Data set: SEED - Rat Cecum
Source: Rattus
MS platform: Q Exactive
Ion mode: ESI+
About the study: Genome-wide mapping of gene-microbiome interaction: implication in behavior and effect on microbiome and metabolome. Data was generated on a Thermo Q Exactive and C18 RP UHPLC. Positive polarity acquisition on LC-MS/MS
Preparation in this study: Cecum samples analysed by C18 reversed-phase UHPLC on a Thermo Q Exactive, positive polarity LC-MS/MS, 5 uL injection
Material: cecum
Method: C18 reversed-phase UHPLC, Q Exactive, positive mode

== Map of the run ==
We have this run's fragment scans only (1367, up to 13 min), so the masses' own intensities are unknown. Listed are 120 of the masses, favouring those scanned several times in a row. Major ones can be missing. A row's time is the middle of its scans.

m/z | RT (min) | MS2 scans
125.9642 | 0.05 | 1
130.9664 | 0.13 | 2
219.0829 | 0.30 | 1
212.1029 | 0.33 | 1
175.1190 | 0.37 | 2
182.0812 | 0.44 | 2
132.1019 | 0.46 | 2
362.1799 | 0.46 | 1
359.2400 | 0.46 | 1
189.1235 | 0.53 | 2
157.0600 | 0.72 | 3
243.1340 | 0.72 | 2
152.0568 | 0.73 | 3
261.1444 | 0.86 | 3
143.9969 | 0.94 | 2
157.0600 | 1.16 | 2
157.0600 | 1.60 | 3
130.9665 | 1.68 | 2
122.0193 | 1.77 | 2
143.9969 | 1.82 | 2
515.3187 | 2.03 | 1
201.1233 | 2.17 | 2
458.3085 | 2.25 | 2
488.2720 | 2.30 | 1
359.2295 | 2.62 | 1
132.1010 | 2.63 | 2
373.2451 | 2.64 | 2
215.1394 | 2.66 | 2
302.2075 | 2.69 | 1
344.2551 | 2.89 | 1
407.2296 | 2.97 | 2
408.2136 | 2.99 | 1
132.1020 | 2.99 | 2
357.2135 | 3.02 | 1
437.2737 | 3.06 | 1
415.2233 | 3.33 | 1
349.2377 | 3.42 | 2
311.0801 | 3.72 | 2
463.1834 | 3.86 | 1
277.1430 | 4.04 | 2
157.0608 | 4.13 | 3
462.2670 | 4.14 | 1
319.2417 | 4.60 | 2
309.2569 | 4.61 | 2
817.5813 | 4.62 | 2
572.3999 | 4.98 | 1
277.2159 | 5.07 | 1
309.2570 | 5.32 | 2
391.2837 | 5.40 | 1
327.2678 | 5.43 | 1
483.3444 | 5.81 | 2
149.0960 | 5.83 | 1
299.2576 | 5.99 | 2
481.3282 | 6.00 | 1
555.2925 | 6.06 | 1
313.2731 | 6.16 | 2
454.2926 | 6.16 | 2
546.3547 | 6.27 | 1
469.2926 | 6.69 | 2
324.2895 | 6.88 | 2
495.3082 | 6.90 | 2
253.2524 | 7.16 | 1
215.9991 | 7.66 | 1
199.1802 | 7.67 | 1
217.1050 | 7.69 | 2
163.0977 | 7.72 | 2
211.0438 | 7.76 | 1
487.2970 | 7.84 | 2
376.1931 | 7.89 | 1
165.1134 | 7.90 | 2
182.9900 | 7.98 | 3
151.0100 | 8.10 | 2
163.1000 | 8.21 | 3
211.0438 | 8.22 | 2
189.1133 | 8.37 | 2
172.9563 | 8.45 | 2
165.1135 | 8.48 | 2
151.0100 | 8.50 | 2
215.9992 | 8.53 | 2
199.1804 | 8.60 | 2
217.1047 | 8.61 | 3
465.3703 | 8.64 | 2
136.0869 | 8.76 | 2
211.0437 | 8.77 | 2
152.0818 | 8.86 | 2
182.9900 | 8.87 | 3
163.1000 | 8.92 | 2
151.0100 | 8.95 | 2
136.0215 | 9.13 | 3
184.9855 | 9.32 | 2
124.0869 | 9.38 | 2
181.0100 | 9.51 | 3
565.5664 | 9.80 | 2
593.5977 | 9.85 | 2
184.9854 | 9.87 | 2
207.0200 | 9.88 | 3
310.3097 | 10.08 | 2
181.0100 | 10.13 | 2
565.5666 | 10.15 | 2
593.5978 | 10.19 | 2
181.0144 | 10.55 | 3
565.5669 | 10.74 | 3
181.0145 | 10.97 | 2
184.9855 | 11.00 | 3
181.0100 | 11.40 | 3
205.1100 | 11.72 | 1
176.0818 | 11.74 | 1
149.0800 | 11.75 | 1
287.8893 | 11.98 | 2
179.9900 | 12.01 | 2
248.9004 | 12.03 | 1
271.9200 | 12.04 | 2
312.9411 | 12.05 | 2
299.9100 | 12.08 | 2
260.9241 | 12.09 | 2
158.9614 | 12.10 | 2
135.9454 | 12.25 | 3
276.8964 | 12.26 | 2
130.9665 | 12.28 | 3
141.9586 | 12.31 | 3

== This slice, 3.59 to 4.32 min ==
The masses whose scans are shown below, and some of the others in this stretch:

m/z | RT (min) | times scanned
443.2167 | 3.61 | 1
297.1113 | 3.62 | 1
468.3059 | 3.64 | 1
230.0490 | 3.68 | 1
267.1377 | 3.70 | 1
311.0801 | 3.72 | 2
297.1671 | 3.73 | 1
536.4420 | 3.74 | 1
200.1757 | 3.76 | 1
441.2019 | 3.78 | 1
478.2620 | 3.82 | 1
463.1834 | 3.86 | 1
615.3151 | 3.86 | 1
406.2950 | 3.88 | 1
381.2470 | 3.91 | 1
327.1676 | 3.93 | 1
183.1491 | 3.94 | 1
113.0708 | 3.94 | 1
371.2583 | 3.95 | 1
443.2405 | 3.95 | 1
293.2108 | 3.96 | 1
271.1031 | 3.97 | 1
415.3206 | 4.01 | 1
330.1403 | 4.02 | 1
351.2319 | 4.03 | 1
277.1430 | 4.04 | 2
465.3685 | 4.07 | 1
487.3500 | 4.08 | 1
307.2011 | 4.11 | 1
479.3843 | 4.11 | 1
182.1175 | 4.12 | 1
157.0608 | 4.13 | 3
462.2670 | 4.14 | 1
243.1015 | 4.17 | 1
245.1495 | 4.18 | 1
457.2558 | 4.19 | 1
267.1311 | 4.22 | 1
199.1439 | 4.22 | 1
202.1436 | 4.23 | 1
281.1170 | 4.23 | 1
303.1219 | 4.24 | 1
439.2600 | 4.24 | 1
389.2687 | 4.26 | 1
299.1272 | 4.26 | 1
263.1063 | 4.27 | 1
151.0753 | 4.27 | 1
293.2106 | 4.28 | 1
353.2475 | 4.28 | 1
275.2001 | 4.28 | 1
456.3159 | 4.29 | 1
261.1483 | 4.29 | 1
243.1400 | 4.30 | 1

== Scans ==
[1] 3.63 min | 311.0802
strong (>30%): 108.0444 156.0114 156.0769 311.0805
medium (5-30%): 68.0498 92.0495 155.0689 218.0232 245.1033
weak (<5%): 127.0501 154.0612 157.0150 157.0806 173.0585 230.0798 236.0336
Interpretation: C12H14N4O4S, seen as [M+H]+. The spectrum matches Sulfadimethoxine, COc1cc(NS(=O)(=O)c2ccc(N)cc2)nc(OC)n1 (MSI level 2). Ambiguous: Sulfadoxine (COc1ncnc(NS(=O)(=O)c2ccc(N)cc2)c1OC) fits too. Class: Benzene and substituted derivatives.
Peaks:
  92.0495: C6H6N+
  108.0444: C6H6NO+
  127.0501: C5H7N2O2+
  154.0612: C6H8N3O2+
  156.0114: C6H6NO2S+
  156.0769: C6H10N3O2+
  218.0232: C6H8N3O4S+ (loss of C6H7N)
  245.1033: C12H13N4O2+ (loss of H2O2S)
  311.0805: precursor

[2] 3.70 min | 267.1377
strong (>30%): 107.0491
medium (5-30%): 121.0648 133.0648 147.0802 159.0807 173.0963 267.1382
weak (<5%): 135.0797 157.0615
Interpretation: Composition C18H19O2+; not identified further.
Peaks:
  107.0491: C7H7O+
  121.0648: C8H9O+
  133.0648: C9H9O+
  147.0802: C10H11O+
  159.0807: C11H11O+
  173.0963: C12H13O+ (loss of C6H6O)
  267.1382: precursor

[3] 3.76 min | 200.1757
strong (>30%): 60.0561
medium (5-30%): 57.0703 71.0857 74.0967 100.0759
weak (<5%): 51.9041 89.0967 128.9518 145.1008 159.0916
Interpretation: Ion C10H22N3O+, likely [M+H]+ of C10H21N3O; structure open.
Peaks:
  57.0703: C4H9+
  71.0857: C5H11+
  74.0967: C4H12N+
  100.0759: C5H10NO+
Ranked candidates for C10H21N3O [M+H]+:
  N-(diaminomethylidene)nonanamide, CCCCCCCCC(=O)N=C(N)N (in silico): 0.10
  none of these: 0.90

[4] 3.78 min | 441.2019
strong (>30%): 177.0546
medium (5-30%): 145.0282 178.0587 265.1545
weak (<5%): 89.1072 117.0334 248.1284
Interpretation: Neutral formula C24H28N2O6 ([M+H]+); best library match Diferuloyl putrescine, SMILES COc1cc(C=CC(=O)NCCCCNC(=O)C=Cc2ccc(O)c(OC)c2)ccc1O. Class: Phenols.
Peaks:
  117.0334: C8H5O+
  145.0282: C9H5O2+
  177.0546: C10H9O3+ feruloyl acylium
  248.1284: C14H18NO3+ (*CCCCNC(=O)C=Cc1ccc(O)c(OC)c1)
  265.1545: C14H21N2O3+ (*NCCCCNC(=O)C=Cc1ccc(O)c(OC)c1)

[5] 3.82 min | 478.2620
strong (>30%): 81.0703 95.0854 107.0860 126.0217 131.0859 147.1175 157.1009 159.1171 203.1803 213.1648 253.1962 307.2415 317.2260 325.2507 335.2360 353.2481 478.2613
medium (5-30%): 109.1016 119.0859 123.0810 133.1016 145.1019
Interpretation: Composition C26H40NO5S+; not identified further. Class: Steroids and steroid derivatives.
Peaks:
  81.0703: C6H9+
  95.0854: C7H11+
  107.0860: C8H11+
  109.1016: C8H13+
  119.0859: C9H11+
  123.0810: C8H11O+
  126.0217: C2H8NO3S+
  131.0859: C10H11+
  133.1016: C10H13+
  145.1019: C11H13+
  147.1175: C11H15+
  157.1009: C12H13+
  159.1171: C12H15+
  203.1803: C15H23+
  253.1962: C19H25+
  307.2415: C23H31+
  317.2260: C24H29+
  335.2360: C24H31O+
  353.2481: C24H33O2+
  478.2613: precursor

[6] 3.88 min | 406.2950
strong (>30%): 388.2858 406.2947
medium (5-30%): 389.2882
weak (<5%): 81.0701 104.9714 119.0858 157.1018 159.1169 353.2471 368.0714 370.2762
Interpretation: Ion C24H40NO4+, likely [M+H]+ of C24H39NO4; structure open.
Peaks:
  81.0701: C6H9+
  119.0858: C9H11+
  157.1018: C12H13+
  159.1169: C12H15+
  353.2471: C24H33O2+ (loss of 2 H2O + NH3)
  388.2858: C24H38NO3+ (loss of H2O)
  406.2947: precursor
Ranked candidates for C24H39NO4 [M+H]+:
  CC(CCC(=O)O)C1CCC2C3NC(=O)CC4CC(O)CCC4(C)C3CCC12C: 0.14
  CC(CCC(=O)O)C1CCC2C3C(=NO)CC4CC(O)CCC4(C)C3CCC12C: 0.10
  CC(CCC(=O)O)C1CCC2C3CCC4CC(O)CCC4(C)C3CC(=O)NC12C: 0.04
  none of these: 0.72

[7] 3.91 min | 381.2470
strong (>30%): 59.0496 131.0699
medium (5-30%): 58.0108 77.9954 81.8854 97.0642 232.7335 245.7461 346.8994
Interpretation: Composition C18H37O8+; not identified further.
Peaks:
  59.0496: C3H7O+
  97.0642: C6H9O+
  131.0699: C6H11O3+
Ranked candidates for C18H36O8 [M+H]+:
  CC(O)COC(C)COC(C)COC(C)C(=O)OC(C)COC(C)CO: 0.14
  CC(O)COC(C)COC(C)COC(C)COC(C)COC(C)C(=O)O (in silico): 0.05
  none of these: 0.81

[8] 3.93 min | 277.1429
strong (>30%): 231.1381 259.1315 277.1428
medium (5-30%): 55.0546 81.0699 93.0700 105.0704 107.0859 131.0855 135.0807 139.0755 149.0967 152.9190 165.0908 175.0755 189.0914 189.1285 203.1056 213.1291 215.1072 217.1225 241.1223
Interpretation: Composition C16H21O4+; not identified further.
Peaks:
  55.0546: C4H7+
  81.0699: C6H9+
  93.0700: C7H9+
  105.0704: C8H9+
  107.0859: C8H11+
  131.0855: C10H11+
  135.0807: C9H11O+
  139.0755: C8H11O2+
  149.0967: C10H13O+
  165.0908: C10H13O2+
  175.0755: C11H11O2+
  189.0914: C12H13O2+ (loss of C4H8O2)
  215.1072: C14H15O2+ (loss of C2H6O2)
  217.1225: C14H17O2+ (loss of C2H4O2)
  231.1381: C15H19O2+ (loss of CH2O2)
  241.1223: C16H17O2+ (loss of 2 H2O)
  277.1428: precursor
Ranked candidates:
  CC(=CCC1=C(C)C(=O)C(C)=C(C)C1=O)CCC(=O)O as [M+H]+: 0.23
  CC1=C(C)C(=O)C(CCC2(C)CCC(=O)O2)=C(C)C1=O as [M+H]+: 0.13
  Tocopheronic acid, CC1=C(C)C(=O)C(CCC(C)(O)CCC(=O)O)=C(C)C1=O as [M+H-H2O]+: 0.10
  none of these: 0.54

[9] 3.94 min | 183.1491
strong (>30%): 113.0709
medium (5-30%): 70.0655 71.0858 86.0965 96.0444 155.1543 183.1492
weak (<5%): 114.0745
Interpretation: Composition C10H19N2O+; not identified further.
Peaks:
  70.0655: C4H8N+
  71.0858: C5H11+
  86.0965: C5H12N+ (loss of C5H7NO)
  96.0444: C5H6NO+ (loss of C5H13N)
  113.0709: C5H9N2O+ (loss of C5H10)
  155.1543: C9H19N2+ (loss of CO)
  183.1492: precursor

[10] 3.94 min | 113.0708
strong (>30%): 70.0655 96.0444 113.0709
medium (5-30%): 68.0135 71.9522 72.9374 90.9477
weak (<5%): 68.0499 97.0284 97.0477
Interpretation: Ion C5H9N2O+, likely [M+H]+ of C5H8N2O; structure open.
Peaks:
  68.0135: C3H2NO+ (loss of C2H7N)
  70.0655: C4H8N+ (loss of HNCO)
  96.0444: C5H6NO+ (loss of NH3)
  113.0709: precursor

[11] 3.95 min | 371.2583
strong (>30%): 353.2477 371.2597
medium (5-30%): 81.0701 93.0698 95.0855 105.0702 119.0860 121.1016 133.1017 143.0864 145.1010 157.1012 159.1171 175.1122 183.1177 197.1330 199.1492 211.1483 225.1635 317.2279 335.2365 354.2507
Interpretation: Composition C24H35O3+; not identified further. Class: Steroids and steroid derivatives.
Peaks:
  81.0701: C6H9+
  93.0698: C7H9+
  95.0855: C7H11+
  105.0702: C8H9+
  119.0860: C9H11+
  121.1016: C9H13+
  133.1017: C10H13+
  143.0864: C11H11+
  145.1010: C11H13+
  157.1012: C12H13+
  159.1171: C12H15+
  175.1122: C12H15O+
  183.1177: C14H15+
  197.1330: C15H17+
  211.1483: C16H19+
  225.1635: C17H21+
  335.2365: C24H31O+ (loss of 2 H2O)
  353.2477: C24H33O2+ (loss of H2O)
  371.2597: precursor

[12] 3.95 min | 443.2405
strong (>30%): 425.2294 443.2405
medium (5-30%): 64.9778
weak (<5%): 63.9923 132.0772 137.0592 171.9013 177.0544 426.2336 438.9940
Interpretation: Composition C24H36NaO6+; not identified further.
Peaks:
  137.0592: C8H9O2+
  177.0544: C10H9O3+
  425.2294: C24H34NaO5+ (loss of H2O)
  443.2405: precursor

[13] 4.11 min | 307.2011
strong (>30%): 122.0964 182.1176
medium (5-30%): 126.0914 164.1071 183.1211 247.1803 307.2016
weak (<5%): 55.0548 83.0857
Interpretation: Tentative composition C17H27N2O3+.
Peaks:
  83.0857: C6H11+
  122.0964: C8H12N+
  126.0914: C7H12NO+
  164.1071: C10H14NO+
  182.1176: C10H16NO2+
  247.1803: C15H23N2O+ (loss of C2H4O2)
  307.2016: precursor

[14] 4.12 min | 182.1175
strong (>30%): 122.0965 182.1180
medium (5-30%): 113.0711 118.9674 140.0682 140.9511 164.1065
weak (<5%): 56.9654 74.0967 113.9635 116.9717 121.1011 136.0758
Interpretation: Ion C10H16NO2+, likely [M+H]+ of C10H15NO2; structure open.
Peaks:
  122.0965: C8H12N+ (loss of C2H4O2)
  136.0758: C8H10NO+ (loss of C2H6O)
  164.1065: C10H14NO+ (loss of H2O)
  182.1180: precursor

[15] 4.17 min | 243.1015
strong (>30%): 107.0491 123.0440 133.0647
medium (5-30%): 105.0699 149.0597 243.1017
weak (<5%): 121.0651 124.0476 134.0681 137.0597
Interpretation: [M+H]+ of Equol (C15H14O3); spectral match. Oc1ccc(C2COc3cc(O)ccc3C2)cc1. (Phenylpropanoids and polyketides / Isoflavonoids).
Peaks:
  105.0699: C8H9+
  107.0491: C7H7O+ hydroxybenzyl
  121.0651: C8H9O+
  123.0440: C7H7O2+
  133.0647: C9H9O+
  137.0597: C8H9O2+
  149.0597: C9H9O2+ (*C1COc2cc(O)ccc2C1)
  243.1017: precursor

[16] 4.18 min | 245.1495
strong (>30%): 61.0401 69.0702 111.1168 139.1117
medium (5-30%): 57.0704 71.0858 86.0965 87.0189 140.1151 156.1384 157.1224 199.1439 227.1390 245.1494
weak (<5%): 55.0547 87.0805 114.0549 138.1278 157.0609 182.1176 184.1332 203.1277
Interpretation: Tentatively 2-(carbamoylcarbamoyl)-2-ethyl-3-methylhexanoic acid, CCCC(C)C(CC)(C(=O)O)C(=O)NC(N)=O (C11H20N2O4, [M+H]+). Class: Carboxylic acids and derivatives.
Peaks:
  57.0704: C4H9+
  69.0702: C5H9+
  71.0858: C5H11+
  86.0965: C5H12N+
  87.0189: C2H3N2O2+
  87.0805: C5H11O+
  111.1168: C8H15+
  139.1117: C9H15O+
  156.1384: C9H18NO+ (loss of C2H3NO3)
  157.1224: C9H17O2+ (loss of C2H4N2O2)
  182.1176: C10H16NO2+ (loss of CH5NO2)
  199.1439: C10H19N2O2+ (loss of CH2O2)
  227.1390: C11H19N2O3+ (loss of H2O)
  245.1494: precursor
Ranked candidates for C11H20N2O4 [M+H]+:
  2-(carbamoylcarbamoyl)-2-ethyl-3-methylhexanoic acid, CCCC(C)C(CC)(C(=O)O)C(=O)NC(N)=O: 0.67
  none of these: 0.33

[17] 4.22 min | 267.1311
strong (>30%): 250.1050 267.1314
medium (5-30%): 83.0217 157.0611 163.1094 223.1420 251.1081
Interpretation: Comes out with scan 16, and the two masses fit one molecule, C11H20N2O4, as [M+H]+ there and [M+Na]+ here. So this ion is probably C11H20N2NaO4+.
Peaks:
  157.0611: C6H9N2O3+
  163.1094: C9H16NaO+
  223.1420: C10H20N2NaO2+ (loss of CO2)
  250.1050: C11H17NNaO4+ (loss of NH3)
  267.1314: precursor
Ranked candidates for C11H20N2O4 [M+Na]+:
  2-(carbamoylcarbamoyl)-2-ethyl-3-methylhexanoic acid, CCCC(C)C(CC)(C(=O)O)C(=O)NC(N)=O: 0.25
  none of these: 0.75

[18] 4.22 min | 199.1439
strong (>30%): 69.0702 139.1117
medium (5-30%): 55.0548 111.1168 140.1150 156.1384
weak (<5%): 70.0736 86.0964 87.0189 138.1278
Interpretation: Composition C10H19N2O2+; not identified further.
Peaks:
  55.0548: C4H7+
  69.0702: C5H9+
  111.1168: C8H15+ (loss of C2H4N2O2)
  138.1278: C9H16N+ (loss of CH3NO2)
  139.1117: C9H15O+ (loss of CH4N2O)
  156.1384: C9H18NO+ (loss of HNCO)

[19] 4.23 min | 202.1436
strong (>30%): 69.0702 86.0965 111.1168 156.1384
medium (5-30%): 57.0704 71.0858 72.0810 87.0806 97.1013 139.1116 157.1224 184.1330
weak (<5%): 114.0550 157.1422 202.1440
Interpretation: Ion C10H20NO3+, likely [M+H]+ of C10H19NO3; structure open.
Peaks:
  57.0704: C4H9+
  69.0702: C5H9+
  71.0858: C5H11+
  72.0810: C4H10N+
  86.0965: C5H12N+
  87.0806: C5H11O+
  97.1013: C7H13+
  111.1168: C8H15+ (loss of C2H5NO3)
  139.1116: C9H15O+ (loss of CH5NO2)
  156.1384: C9H18NO+ (loss of CH2O2)
  157.1224: C9H17O2+ (loss of CH3NO)
  184.1330: C10H18NO2+ (loss of H2O)
  202.1440: precursor

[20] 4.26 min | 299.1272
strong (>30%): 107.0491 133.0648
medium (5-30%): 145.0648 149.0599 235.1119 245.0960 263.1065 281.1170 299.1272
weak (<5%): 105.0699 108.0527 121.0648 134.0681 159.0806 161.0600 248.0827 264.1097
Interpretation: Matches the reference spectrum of Enterolactone. Formula C18H18O4, ion [M+H]+, structure O=C1OCC(Cc2cccc(O)c2)C1Cc1cccc(O)c1. No standard was run, so an isomer is possible. Compound class: Furanoid lignans.
Peaks:
  105.0699: C8H9+
  107.0491: C7H7O+ (*Cc1cccc(O)c1)
  121.0648: C8H9O+
  133.0648: C9H9O+
  145.0648: C10H9O+
  149.0599: C9H9O2+
  159.0806: C11H11O+
  161.0600: C10H9O2+
  235.1119: C17H15O+ (loss of CH2O2 + H2O)
  245.0960: C18H13O+ (loss of 3 H2O)
  263.1065: C18H15O2+ (loss of 2 H2O)
  281.1170: C18H17O3+ (loss of H2O)
  299.1272: precursor

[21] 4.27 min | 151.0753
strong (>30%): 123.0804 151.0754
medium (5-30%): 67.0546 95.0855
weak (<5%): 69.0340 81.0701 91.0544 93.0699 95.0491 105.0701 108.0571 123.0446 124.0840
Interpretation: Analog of 4-Methylcatechol (Cc1ccc(O)c(O)c1); mass difference +26.0157, +C2H2. So [M+H]+ of C9H10O2. Probably C2H2 more (two carbons and a double bond); the site is not known. The formula is firmer than the structure.
Peaks:
  67.0546: C5H7+ (loss of C4H4O2)
  69.0340: C4H5O+ (loss of C5H6O)
  81.0701: C6H9+ (loss of C3H2O2)
  93.0699: C7H9+ (loss of C2H2O2)
  95.0491: C6H7O+ (loss of C3H4O)
  95.0855: C7H11+ (loss of C2O2)
  105.0701: C8H9+ (loss of CH2O2)
  123.0804: C8H11O+ (loss of CO)
  151.0754: precursor

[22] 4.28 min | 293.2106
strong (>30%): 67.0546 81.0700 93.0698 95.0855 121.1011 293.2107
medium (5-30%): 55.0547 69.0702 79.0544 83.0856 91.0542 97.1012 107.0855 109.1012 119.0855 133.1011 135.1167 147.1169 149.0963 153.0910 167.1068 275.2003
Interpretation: Composition C18H29O3+; not identified further. Class: Fatty Acyls.
Peaks:
  55.0547: C4H7+
  67.0546: C5H7+
  69.0702: C5H9+
  79.0544: C6H7+
  81.0700: C6H9+
  83.0856: C6H11+
  91.0542: C7H7+
  93.0698: C7H9+
  95.0855: C7H11+
  97.1012: C7H13+
  107.0855: C8H11+
  109.1012: C8H13+
  119.0855: C9H11+
  121.1011: C9H13+
  133.1011: C10H13+
  135.1167: C10H15+
  147.1169: C11H15+
  149.0963: C10H13O+
  153.0910: C9H13O2+
  167.1068: C10H15O2+
  275.2003: C18H27O2+ (loss of H2O)
  293.2107: precursor

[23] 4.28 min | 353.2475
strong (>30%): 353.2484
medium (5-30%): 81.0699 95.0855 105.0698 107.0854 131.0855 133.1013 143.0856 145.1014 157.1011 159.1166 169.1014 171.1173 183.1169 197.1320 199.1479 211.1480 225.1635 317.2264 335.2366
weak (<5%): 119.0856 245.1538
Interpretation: Composition C24H33O2+; not identified further. Class: Steroids and steroid derivatives. Possibly formed in the source.
Peaks:
  81.0699: C6H9+
  95.0855: C7H11+
  105.0698: C8H9+
  107.0854: C8H11+
  119.0856: C9H11+
  131.0855: C10H11+
  133.1013: C10H13+
  143.0856: C11H11+
  145.1014: C11H13+
  157.1011: C12H13+
  159.1166: C12H15+
  169.1014: C13H13+
  171.1173: C13H15+
  183.1169: C14H15+
  197.1320: C15H17+
  199.1479: C15H19+
  211.1480: C16H19+
  225.1635: C17H21+
  245.1538: C16H21O2+
  317.2264: C24H29+ (loss of 2 H2O)
  335.2366: C24H31O+ (loss of H2O)
  353.2484: precursor

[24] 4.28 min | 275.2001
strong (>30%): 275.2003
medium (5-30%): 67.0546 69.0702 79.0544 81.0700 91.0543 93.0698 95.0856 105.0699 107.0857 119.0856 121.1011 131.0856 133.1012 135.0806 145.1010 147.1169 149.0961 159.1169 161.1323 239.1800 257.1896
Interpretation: Composition C18H27O2+; not identified further. Class: Fatty Acyls.
Peaks:
  67.0546: C5H7+
  69.0702: C5H9+
  79.0544: C6H7+
  81.0700: C6H9+
  91.0543: C7H7+
  93.0698: C7H9+
  95.0856: C7H11+
  105.0699: C8H9+
  107.0857: C8H11+
  119.0856: C9H11+
  121.1011: C9H13+
  131.0856: C10H11+
  133.1012: C10H13+
  135.0806: C9H11O+
  145.1010: C11H13+
  147.1169: C11H15+
  149.0961: C10H13O+
  159.1169: C12H15+
  161.1323: C12H17+
  239.1800: C18H23+ (loss of 2 H2O)
  257.1896: C18H25O+ (loss of H2O)
  275.2003: precursor

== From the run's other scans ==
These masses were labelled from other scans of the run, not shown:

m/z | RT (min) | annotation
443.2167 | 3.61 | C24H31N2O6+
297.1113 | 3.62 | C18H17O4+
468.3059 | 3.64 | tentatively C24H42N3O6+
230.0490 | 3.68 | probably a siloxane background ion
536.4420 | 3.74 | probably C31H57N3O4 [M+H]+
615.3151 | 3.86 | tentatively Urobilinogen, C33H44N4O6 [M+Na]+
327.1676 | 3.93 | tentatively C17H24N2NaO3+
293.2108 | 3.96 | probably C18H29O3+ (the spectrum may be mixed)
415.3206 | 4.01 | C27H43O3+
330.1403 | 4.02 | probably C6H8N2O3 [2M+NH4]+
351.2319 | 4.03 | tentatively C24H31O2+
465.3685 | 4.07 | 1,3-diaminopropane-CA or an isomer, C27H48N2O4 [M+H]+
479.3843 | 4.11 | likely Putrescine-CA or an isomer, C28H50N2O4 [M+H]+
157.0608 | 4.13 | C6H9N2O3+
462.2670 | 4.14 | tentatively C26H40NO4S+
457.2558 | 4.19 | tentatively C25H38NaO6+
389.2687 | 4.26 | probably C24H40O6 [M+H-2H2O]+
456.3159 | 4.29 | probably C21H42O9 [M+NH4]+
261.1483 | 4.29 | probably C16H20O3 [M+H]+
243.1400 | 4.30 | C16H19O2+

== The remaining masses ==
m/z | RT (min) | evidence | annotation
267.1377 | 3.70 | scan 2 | C18H19O2+
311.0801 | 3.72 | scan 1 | putatively Sulfadimethoxine or an isomer, C12H14N4O4S [M+H]+, often an added standard
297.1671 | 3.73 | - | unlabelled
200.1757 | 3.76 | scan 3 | probably C10H21N3O [M+H]+
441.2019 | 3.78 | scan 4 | putatively Diferuloyl putrescine, C24H28N2O6 [M+H]+
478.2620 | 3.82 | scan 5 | C26H40NO5S+
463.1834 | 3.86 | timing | probably [M+Na]+ of the molecule that gives 441.2019 (putatively Diferuloyl putrescine)
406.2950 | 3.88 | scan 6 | probably C24H39NO4 [M+H]+
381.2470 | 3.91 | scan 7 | C18H37O8+
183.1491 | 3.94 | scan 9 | C10H19N2O+
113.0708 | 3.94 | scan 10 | probably C5H8N2O [M+H]+
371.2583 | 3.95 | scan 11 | C24H35O3+
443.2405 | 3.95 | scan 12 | C24H36NaO6+
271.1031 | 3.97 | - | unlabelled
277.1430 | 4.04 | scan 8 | C16H21O4+
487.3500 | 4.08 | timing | probably [M+Na]+ of the molecule that gives 465.3685 (1,3-diaminopropane-CA or an isomer)
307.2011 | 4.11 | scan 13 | tentatively C17H27N2O3+
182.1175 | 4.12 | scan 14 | probably C10H15NO2 [M+H]+
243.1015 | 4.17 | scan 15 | putatively Equol, C15H14O3 [M+H]+
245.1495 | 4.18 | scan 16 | tentatively 2-(carbamoylcarbamoyl)-2-ethyl-3-methylhexanoic acid, C11H20N2O4 [M+H]+
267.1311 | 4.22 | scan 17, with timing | probably [M+Na]+ of the molecule that gives 245.1495 (C11H20N2O4)
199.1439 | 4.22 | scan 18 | C10H19N2O2+
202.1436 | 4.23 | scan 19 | probably C10H19NO3 [M+H]+
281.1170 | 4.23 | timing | probably [M+H-H2O]+ of the molecule that gives 299.1272 (putatively Enterolactone)
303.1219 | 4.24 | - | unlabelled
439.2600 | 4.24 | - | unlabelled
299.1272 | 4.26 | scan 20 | putatively Enterolactone, C18H18O4 [M+H]+
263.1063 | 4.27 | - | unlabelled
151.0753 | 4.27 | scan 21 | probably C9H10O2 [M+H]+
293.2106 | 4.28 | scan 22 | C18H29O3+
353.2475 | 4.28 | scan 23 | C24H33O2+
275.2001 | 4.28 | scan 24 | C18H27O2+

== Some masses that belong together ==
- At 3.78 min, 2 masses probably come from one molecule, putatively Diferuloyl putrescine (C24H28N2O6): 441.2019 [M+H]+ and 463.1834 [M+Na]+.
- At 4.07 min, 2 masses probably come from one molecule, 1,3-diaminopropane-CA or an isomer (C27H48N2O4): 465.3685 [M+H]+ and 487.3500 [M+Na]+.
- At 4.18 min, 2 masses probably come from one molecule, tentatively 2-(carbamoylcarbamoyl)-2-ethyl-3-methylhexanoic acid (C11H20N2O4): 245.1495 [M+H]+ and 267.1311 [M+Na]+.
- At 4.26 min, 2 masses probably come from one molecule, putatively Enterolactone (C18H18O4): 299.1272 [M+H]+ and 281.1170 [M+H-H2O]+.